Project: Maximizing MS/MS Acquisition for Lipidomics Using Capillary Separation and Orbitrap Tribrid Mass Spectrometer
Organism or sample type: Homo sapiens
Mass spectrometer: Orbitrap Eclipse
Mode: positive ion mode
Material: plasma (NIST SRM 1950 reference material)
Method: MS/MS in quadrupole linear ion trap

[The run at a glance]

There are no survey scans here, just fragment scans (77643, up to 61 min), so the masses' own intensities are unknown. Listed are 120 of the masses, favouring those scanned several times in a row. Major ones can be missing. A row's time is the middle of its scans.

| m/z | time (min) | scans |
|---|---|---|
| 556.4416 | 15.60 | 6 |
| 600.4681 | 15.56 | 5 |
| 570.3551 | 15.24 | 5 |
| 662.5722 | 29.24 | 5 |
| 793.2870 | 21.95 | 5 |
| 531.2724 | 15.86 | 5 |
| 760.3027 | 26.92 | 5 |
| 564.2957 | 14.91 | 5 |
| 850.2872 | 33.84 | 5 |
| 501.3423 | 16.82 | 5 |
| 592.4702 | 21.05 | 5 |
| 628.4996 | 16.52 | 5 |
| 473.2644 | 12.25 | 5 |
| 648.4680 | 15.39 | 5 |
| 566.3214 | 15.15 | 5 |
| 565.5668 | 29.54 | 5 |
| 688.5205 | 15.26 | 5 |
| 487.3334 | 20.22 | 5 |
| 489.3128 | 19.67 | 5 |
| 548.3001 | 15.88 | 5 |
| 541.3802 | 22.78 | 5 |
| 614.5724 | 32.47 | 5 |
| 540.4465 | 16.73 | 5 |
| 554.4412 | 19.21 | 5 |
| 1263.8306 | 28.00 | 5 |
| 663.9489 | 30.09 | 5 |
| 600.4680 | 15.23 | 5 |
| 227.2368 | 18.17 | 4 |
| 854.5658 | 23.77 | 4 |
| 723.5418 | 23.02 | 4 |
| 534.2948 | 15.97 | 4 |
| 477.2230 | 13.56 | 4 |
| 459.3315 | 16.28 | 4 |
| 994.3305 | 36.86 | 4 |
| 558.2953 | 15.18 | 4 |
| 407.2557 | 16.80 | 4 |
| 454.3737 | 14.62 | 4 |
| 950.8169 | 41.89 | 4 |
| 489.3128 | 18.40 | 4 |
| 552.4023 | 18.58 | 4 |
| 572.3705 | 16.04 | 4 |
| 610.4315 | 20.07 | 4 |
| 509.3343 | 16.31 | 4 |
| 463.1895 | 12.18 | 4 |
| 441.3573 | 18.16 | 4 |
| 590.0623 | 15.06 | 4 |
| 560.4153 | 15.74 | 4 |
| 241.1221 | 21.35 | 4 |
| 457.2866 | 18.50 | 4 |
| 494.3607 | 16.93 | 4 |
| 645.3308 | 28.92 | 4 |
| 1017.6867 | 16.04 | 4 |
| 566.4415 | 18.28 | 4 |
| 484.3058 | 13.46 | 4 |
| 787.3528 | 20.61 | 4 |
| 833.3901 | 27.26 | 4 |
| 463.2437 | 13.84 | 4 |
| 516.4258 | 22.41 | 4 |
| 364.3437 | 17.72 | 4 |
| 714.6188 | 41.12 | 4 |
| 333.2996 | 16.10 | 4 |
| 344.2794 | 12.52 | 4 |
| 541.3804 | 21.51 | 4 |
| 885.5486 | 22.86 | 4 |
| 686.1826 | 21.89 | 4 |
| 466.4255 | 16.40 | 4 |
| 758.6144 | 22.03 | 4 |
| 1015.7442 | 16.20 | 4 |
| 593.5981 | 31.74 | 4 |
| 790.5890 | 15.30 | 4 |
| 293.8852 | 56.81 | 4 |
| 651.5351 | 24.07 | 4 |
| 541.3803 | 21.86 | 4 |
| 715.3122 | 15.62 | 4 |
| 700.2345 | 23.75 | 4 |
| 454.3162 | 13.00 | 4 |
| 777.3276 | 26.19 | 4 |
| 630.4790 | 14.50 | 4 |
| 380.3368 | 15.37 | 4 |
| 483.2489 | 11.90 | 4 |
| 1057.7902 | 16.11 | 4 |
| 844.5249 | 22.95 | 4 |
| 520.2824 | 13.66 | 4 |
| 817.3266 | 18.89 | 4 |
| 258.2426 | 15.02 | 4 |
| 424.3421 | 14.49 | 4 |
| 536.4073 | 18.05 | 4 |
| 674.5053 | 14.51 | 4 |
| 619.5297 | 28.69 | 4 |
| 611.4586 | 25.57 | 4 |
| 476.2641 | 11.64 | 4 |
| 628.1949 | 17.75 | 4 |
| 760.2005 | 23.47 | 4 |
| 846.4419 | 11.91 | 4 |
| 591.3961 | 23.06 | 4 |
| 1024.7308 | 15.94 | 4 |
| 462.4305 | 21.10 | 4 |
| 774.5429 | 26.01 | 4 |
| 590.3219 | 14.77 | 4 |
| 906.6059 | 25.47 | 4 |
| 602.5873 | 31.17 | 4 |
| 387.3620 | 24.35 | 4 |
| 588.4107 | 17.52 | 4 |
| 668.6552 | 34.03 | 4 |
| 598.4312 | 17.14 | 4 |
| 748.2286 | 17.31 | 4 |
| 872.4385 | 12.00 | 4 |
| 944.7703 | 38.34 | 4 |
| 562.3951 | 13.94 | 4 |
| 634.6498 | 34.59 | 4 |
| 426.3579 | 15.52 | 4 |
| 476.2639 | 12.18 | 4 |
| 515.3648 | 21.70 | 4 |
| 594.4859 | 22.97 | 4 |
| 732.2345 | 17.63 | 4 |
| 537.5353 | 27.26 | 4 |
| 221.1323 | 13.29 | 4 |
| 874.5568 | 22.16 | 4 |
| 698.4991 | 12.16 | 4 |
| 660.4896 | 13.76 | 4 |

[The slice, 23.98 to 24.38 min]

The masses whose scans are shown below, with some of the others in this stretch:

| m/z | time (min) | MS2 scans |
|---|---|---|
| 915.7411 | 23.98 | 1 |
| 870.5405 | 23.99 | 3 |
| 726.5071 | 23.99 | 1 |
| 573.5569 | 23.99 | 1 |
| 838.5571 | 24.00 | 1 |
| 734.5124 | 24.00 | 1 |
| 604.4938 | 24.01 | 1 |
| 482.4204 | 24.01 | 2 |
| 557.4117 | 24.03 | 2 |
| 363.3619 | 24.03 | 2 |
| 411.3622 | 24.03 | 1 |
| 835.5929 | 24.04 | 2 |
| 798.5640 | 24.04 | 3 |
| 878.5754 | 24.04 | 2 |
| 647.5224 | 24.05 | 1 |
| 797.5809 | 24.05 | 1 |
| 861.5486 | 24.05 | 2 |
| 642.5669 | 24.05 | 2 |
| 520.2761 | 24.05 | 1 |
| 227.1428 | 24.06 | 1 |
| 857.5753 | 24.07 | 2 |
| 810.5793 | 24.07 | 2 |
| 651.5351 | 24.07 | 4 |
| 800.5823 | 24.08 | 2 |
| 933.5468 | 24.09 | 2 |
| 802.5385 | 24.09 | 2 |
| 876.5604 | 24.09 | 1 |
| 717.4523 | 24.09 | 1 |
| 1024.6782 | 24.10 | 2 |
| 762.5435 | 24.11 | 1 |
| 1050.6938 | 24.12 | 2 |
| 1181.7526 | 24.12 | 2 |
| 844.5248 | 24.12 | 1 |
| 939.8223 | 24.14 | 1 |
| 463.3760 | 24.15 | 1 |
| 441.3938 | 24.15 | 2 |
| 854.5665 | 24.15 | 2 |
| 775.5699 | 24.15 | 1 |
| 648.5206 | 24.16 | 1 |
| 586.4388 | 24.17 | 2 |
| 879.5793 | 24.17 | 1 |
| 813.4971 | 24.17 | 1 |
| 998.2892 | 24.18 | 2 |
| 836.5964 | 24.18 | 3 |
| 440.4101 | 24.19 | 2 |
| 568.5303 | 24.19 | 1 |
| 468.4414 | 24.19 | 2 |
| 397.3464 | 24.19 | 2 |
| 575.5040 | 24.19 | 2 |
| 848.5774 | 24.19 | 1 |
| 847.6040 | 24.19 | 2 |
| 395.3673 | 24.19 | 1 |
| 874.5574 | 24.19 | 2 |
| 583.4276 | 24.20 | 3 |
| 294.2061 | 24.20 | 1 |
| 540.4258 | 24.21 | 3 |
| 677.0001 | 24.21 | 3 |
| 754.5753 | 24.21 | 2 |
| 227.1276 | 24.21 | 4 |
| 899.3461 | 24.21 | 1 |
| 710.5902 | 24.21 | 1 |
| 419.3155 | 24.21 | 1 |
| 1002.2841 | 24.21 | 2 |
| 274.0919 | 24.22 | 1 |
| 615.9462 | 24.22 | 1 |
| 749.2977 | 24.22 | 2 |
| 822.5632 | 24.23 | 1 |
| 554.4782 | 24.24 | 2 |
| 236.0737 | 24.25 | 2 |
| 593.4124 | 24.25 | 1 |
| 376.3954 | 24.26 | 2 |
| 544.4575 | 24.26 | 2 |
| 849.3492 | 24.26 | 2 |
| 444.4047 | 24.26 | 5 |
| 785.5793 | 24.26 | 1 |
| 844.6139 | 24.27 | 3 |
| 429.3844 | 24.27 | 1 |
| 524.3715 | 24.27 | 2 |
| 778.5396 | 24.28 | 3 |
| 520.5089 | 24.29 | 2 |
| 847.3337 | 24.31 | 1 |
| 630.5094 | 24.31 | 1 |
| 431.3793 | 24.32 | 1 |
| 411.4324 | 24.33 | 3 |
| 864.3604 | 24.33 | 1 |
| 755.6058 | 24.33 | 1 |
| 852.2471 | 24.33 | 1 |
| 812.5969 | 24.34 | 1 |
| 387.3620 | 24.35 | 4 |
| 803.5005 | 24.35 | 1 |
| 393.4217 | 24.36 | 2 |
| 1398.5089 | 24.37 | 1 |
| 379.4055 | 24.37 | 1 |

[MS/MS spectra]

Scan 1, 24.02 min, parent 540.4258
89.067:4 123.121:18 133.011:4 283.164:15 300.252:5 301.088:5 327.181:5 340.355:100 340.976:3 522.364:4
Tentative composition C31H58NO6+.

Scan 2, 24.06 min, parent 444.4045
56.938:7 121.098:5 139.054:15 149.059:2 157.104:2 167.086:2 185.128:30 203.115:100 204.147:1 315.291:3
The ion is C26H54NO4+. This scan alone may not settle the call.

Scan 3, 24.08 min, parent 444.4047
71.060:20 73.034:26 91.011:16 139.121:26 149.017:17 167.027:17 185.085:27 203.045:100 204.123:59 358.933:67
The ion is C26H54NO4+. This scan alone may not settle the call. Some main peaks are unassigned, so the spectrum may be mixed.

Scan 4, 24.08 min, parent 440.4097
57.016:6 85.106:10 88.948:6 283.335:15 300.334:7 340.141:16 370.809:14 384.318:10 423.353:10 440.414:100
Not annotated.

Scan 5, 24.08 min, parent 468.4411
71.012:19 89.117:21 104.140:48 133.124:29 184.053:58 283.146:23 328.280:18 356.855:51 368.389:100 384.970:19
Tentative composition C29H58NO3+.

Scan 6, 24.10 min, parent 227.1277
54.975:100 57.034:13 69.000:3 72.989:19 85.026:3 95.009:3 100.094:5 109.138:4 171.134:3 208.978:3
The ion is C12H19O4+. This scan alone may not settle the call. Some main peaks are unassigned, so the spectrum may be mixed.

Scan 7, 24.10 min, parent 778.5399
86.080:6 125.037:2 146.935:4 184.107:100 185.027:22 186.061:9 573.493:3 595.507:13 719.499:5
Tentative composition C44H77NO8P+. This scan alone may not settle the call. Some main peaks are unassigned, so the spectrum may be mixed.

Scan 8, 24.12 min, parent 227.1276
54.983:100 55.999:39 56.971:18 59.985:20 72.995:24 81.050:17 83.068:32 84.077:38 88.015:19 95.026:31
The ion is C12H19O4+. This scan alone may not settle the call. Some main peaks are unassigned, so the spectrum may be mixed.

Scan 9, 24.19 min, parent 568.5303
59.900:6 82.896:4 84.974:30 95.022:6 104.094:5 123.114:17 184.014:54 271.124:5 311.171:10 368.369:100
Tentative composition C35H70NO4+.

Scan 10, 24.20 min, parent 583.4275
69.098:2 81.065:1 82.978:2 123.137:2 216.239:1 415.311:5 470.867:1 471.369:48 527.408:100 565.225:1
Tentative composition C37H60O3P+. This scan alone may not settle the call. Some main peaks are unassigned, so the spectrum may be mixed.

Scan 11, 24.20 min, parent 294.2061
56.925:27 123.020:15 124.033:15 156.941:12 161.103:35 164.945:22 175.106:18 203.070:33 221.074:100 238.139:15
Tentative composition C17H28NO3+. Some main peaks are unassigned, so the spectrum may be mixed.

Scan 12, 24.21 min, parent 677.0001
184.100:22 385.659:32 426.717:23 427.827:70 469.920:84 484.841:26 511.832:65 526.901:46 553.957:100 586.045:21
Reads as inorganic or metal-containing ion. Confidence 0.65.

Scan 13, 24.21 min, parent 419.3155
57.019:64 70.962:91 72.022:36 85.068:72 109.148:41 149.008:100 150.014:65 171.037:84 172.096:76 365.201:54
Tentative composition C26H43O4+. Some main peaks are unassigned, so the spectrum may be mixed.

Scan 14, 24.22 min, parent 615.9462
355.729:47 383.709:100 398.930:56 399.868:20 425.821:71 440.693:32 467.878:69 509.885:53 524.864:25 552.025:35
Reads as inorganic or metal-containing ion. Confidence 0.65.

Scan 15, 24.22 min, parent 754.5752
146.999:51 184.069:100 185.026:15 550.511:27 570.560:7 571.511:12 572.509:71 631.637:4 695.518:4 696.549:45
Tentative composition C43H81NO7P+.

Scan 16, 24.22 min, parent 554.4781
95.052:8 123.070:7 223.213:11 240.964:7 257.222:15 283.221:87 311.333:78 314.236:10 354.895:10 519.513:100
Tentative composition C33H64NO5+. Some main peaks are unassigned, so the spectrum may be mixed.

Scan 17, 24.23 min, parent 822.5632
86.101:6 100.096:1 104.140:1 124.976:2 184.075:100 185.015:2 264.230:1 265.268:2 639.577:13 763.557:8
Tentative composition C46H81NO9P+. Confidence 0.75.
Assigned peaks: m/z 184.075 C12H10NO+

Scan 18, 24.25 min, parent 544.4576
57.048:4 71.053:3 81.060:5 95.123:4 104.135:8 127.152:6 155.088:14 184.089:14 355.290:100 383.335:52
Tentative composition C31H62NO6+.

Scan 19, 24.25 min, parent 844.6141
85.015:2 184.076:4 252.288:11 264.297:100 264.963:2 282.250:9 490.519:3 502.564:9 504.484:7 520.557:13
Tentative composition C46H86NO12+. This ion alone may not settle the call. Some main peaks are unassigned, so the spectrum may be mixed.

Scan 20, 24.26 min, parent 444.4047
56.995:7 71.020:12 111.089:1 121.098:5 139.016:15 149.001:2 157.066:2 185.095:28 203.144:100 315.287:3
The ion is C26H54NO4+. This scan alone may not settle the call.

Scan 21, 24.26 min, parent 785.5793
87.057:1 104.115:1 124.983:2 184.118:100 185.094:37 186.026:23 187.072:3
Tentative composition C43H82N2O8P+. Some main peaks are unassigned, so the spectrum may be mixed.

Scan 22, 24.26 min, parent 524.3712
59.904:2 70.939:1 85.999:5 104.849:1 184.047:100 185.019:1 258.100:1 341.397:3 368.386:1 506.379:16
Tentative composition C26H55NO7P+. Some main peaks are unassigned, so the spectrum may be mixed.

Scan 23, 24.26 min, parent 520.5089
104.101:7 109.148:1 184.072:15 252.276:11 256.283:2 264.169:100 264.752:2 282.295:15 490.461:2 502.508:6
Tentative composition C34H66NO2+. This scan alone may not settle the call. Some main peaks are unassigned, so the spectrum may be mixed.

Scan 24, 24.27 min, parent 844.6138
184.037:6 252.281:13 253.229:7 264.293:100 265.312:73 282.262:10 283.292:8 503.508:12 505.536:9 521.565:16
Tentative composition C46H86NO12+. This ion alone may not settle the call. Some main peaks are unassigned, so the spectrum may be mixed.

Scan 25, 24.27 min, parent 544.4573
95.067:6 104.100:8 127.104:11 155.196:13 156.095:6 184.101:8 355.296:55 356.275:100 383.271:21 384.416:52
The ion is C31H62NO6+. This scan alone may not settle the call. Some main peaks are unassigned, so the spectrum may be mixed.

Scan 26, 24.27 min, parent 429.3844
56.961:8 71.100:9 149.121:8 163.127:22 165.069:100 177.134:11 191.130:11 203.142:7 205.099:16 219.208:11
Candidate ion formulas, none certain: C28H49N2O+ 0.17.

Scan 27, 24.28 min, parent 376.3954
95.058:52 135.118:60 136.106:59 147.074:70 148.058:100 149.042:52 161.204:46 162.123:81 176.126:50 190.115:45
No annotation.

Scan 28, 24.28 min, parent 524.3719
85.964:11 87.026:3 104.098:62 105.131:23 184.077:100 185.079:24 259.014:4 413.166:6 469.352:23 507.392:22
The ion is C26H55NO7P+.

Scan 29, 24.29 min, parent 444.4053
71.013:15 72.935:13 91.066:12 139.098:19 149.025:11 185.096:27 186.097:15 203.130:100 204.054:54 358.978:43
Tentative composition C26H54NO4+.

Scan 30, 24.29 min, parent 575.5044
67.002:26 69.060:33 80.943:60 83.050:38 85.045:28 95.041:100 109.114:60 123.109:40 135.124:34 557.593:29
Unassigned.

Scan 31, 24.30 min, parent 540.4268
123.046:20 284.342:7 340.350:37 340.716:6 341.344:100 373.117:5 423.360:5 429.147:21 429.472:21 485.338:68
Tentative composition C31H58NO6+. This scan alone may not settle the call. Some main peaks are unassigned, so the spectrum may be mixed.

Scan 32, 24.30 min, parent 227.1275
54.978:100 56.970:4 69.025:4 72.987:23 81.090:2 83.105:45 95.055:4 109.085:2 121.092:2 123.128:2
The ion is C12H19O4+. This scan alone may not settle the call. Some main peaks are unassigned, so the spectrum may be mixed.

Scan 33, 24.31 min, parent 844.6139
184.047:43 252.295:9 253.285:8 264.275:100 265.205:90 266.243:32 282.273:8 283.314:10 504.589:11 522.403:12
Tentative composition C46H86NO12+. This ion alone may not settle the call. Some main peaks are unassigned, so the spectrum may be mixed.

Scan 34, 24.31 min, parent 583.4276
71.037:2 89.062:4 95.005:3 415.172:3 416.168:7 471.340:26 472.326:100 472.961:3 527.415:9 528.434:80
Tentative composition C37H60O3P+. This scan alone may not settle the call. Some main peaks are unassigned, so the spectrum may be mixed.

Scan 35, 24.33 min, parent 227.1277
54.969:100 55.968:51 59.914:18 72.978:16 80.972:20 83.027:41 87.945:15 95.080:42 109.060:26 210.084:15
The ion is C12H19O4+. This scan alone may not settle the call. Some main peaks are unassigned, so the spectrum may be mixed.

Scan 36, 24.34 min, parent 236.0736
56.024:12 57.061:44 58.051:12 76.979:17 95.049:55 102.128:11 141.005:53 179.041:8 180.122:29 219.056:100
No confident match or formula.

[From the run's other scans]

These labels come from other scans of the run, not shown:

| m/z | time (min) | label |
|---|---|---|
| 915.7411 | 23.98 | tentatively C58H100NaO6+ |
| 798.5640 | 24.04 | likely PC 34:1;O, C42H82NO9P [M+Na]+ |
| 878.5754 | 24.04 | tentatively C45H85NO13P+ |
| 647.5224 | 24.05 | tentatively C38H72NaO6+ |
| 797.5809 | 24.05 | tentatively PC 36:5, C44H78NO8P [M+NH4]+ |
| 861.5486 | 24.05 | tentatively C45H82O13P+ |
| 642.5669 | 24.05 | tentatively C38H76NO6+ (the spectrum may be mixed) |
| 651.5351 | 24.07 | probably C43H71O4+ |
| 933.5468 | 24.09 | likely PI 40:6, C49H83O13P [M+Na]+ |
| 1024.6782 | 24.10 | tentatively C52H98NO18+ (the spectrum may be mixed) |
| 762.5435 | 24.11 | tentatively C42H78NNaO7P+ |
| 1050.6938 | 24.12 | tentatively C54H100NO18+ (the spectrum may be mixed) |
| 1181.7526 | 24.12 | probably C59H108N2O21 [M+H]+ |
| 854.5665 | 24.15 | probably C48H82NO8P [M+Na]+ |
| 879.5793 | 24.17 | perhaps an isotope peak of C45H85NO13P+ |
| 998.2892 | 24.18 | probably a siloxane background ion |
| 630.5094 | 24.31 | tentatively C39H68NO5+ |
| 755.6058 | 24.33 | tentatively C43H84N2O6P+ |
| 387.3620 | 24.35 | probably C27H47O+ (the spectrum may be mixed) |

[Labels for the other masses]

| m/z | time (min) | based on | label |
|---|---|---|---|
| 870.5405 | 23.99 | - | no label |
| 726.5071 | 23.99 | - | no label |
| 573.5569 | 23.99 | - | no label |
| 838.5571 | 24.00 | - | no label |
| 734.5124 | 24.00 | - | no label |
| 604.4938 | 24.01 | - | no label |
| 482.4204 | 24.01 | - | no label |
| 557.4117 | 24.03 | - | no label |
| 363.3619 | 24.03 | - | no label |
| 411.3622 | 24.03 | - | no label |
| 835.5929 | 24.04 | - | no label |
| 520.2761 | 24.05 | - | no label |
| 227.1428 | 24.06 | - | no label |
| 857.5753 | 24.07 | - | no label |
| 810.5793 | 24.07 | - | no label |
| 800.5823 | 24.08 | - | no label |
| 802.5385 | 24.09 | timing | probably [M+Na]+ of the molecule that gives 797.5809 (tentatively PC 36:5) |
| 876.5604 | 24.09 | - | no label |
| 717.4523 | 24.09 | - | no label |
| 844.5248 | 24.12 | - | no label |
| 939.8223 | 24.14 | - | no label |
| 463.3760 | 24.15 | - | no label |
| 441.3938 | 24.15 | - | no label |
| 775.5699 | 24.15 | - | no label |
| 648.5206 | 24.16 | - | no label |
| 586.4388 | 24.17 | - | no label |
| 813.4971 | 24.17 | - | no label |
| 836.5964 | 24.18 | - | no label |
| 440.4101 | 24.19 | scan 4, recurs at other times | no label (perhaps background, or a peak's tail) |
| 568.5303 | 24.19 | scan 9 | tentatively C35H70NO4+ |
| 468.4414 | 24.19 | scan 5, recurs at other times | tentatively C29H58NO3+ (perhaps background, or a peak's tail) |
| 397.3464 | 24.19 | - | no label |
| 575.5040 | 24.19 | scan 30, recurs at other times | no label (perhaps background, or a peak's tail) |
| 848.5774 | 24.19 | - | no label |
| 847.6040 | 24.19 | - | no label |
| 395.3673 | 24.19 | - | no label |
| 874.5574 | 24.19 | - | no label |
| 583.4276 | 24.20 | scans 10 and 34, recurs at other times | tentatively C37H60O3P+ (the spectrum may be mixed) (perhaps background, or a peak's tail) |
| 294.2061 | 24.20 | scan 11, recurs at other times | tentatively C17H28NO3+ (the spectrum may be mixed) (perhaps background, or a peak's tail) |
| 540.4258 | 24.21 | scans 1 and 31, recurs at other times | tentatively C31H58NO6+ (perhaps background, or a peak's tail) |
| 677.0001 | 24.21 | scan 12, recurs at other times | probably an inorganic or metal-containing ion (perhaps background, or a peak's tail) |
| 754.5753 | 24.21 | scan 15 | tentatively C43H81NO7P+ |
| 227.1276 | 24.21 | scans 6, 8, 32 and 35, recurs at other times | probably C12H19O4+ (the spectrum may be mixed) (perhaps background, or a peak's tail) |
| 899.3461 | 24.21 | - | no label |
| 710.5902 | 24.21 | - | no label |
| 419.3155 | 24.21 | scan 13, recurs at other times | tentatively C26H43O4+ (the spectrum may be mixed) (perhaps background, or a peak's tail) |
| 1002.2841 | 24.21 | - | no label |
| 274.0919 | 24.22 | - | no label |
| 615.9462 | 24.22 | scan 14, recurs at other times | probably an inorganic or metal-containing ion (perhaps background, or a peak's tail) |
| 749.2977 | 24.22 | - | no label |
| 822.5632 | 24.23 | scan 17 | tentatively C46H81NO9P+ |
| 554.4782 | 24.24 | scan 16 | tentatively C33H64NO5+ (the spectrum may be mixed) |
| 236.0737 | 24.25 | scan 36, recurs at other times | no label (perhaps background, or a peak's tail) |
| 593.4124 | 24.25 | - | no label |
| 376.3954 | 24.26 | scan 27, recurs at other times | no label (perhaps background, or a peak's tail) |
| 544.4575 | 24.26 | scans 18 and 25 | tentatively C31H62NO6+ |
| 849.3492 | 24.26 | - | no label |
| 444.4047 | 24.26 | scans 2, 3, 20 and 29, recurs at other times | probably C26H54NO4+ (perhaps background, or a peak's tail) |
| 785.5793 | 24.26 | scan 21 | tentatively C43H82N2O8P+ (the spectrum may be mixed) |
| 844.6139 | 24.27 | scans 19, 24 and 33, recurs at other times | tentatively C46H86NO12+ (the spectrum may be mixed) (perhaps background, or a peak's tail) |
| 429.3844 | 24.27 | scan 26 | no label |
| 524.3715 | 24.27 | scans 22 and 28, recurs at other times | tentatively C26H55NO7P+ (the spectrum may be mixed) (perhaps background, or a peak's tail) |
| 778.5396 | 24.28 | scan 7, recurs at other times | tentatively C44H77NO8P+ (the spectrum may be mixed) (perhaps background, or a peak's tail) |
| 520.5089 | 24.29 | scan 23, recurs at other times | tentatively C34H66NO2+ (the spectrum may be mixed) (perhaps background, or a peak's tail) |
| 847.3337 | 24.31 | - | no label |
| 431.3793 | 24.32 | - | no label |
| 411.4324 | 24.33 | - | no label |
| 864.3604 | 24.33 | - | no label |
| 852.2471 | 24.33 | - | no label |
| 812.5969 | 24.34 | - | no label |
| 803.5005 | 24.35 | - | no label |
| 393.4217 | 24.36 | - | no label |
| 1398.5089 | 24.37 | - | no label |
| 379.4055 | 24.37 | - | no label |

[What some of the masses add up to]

- At 24.05 min, 2 masses probably come from one molecule, tentatively PC 36:5 (C44H78NO8P): 797.5809 [M+NH4]+ and 802.5385 [M+Na]+.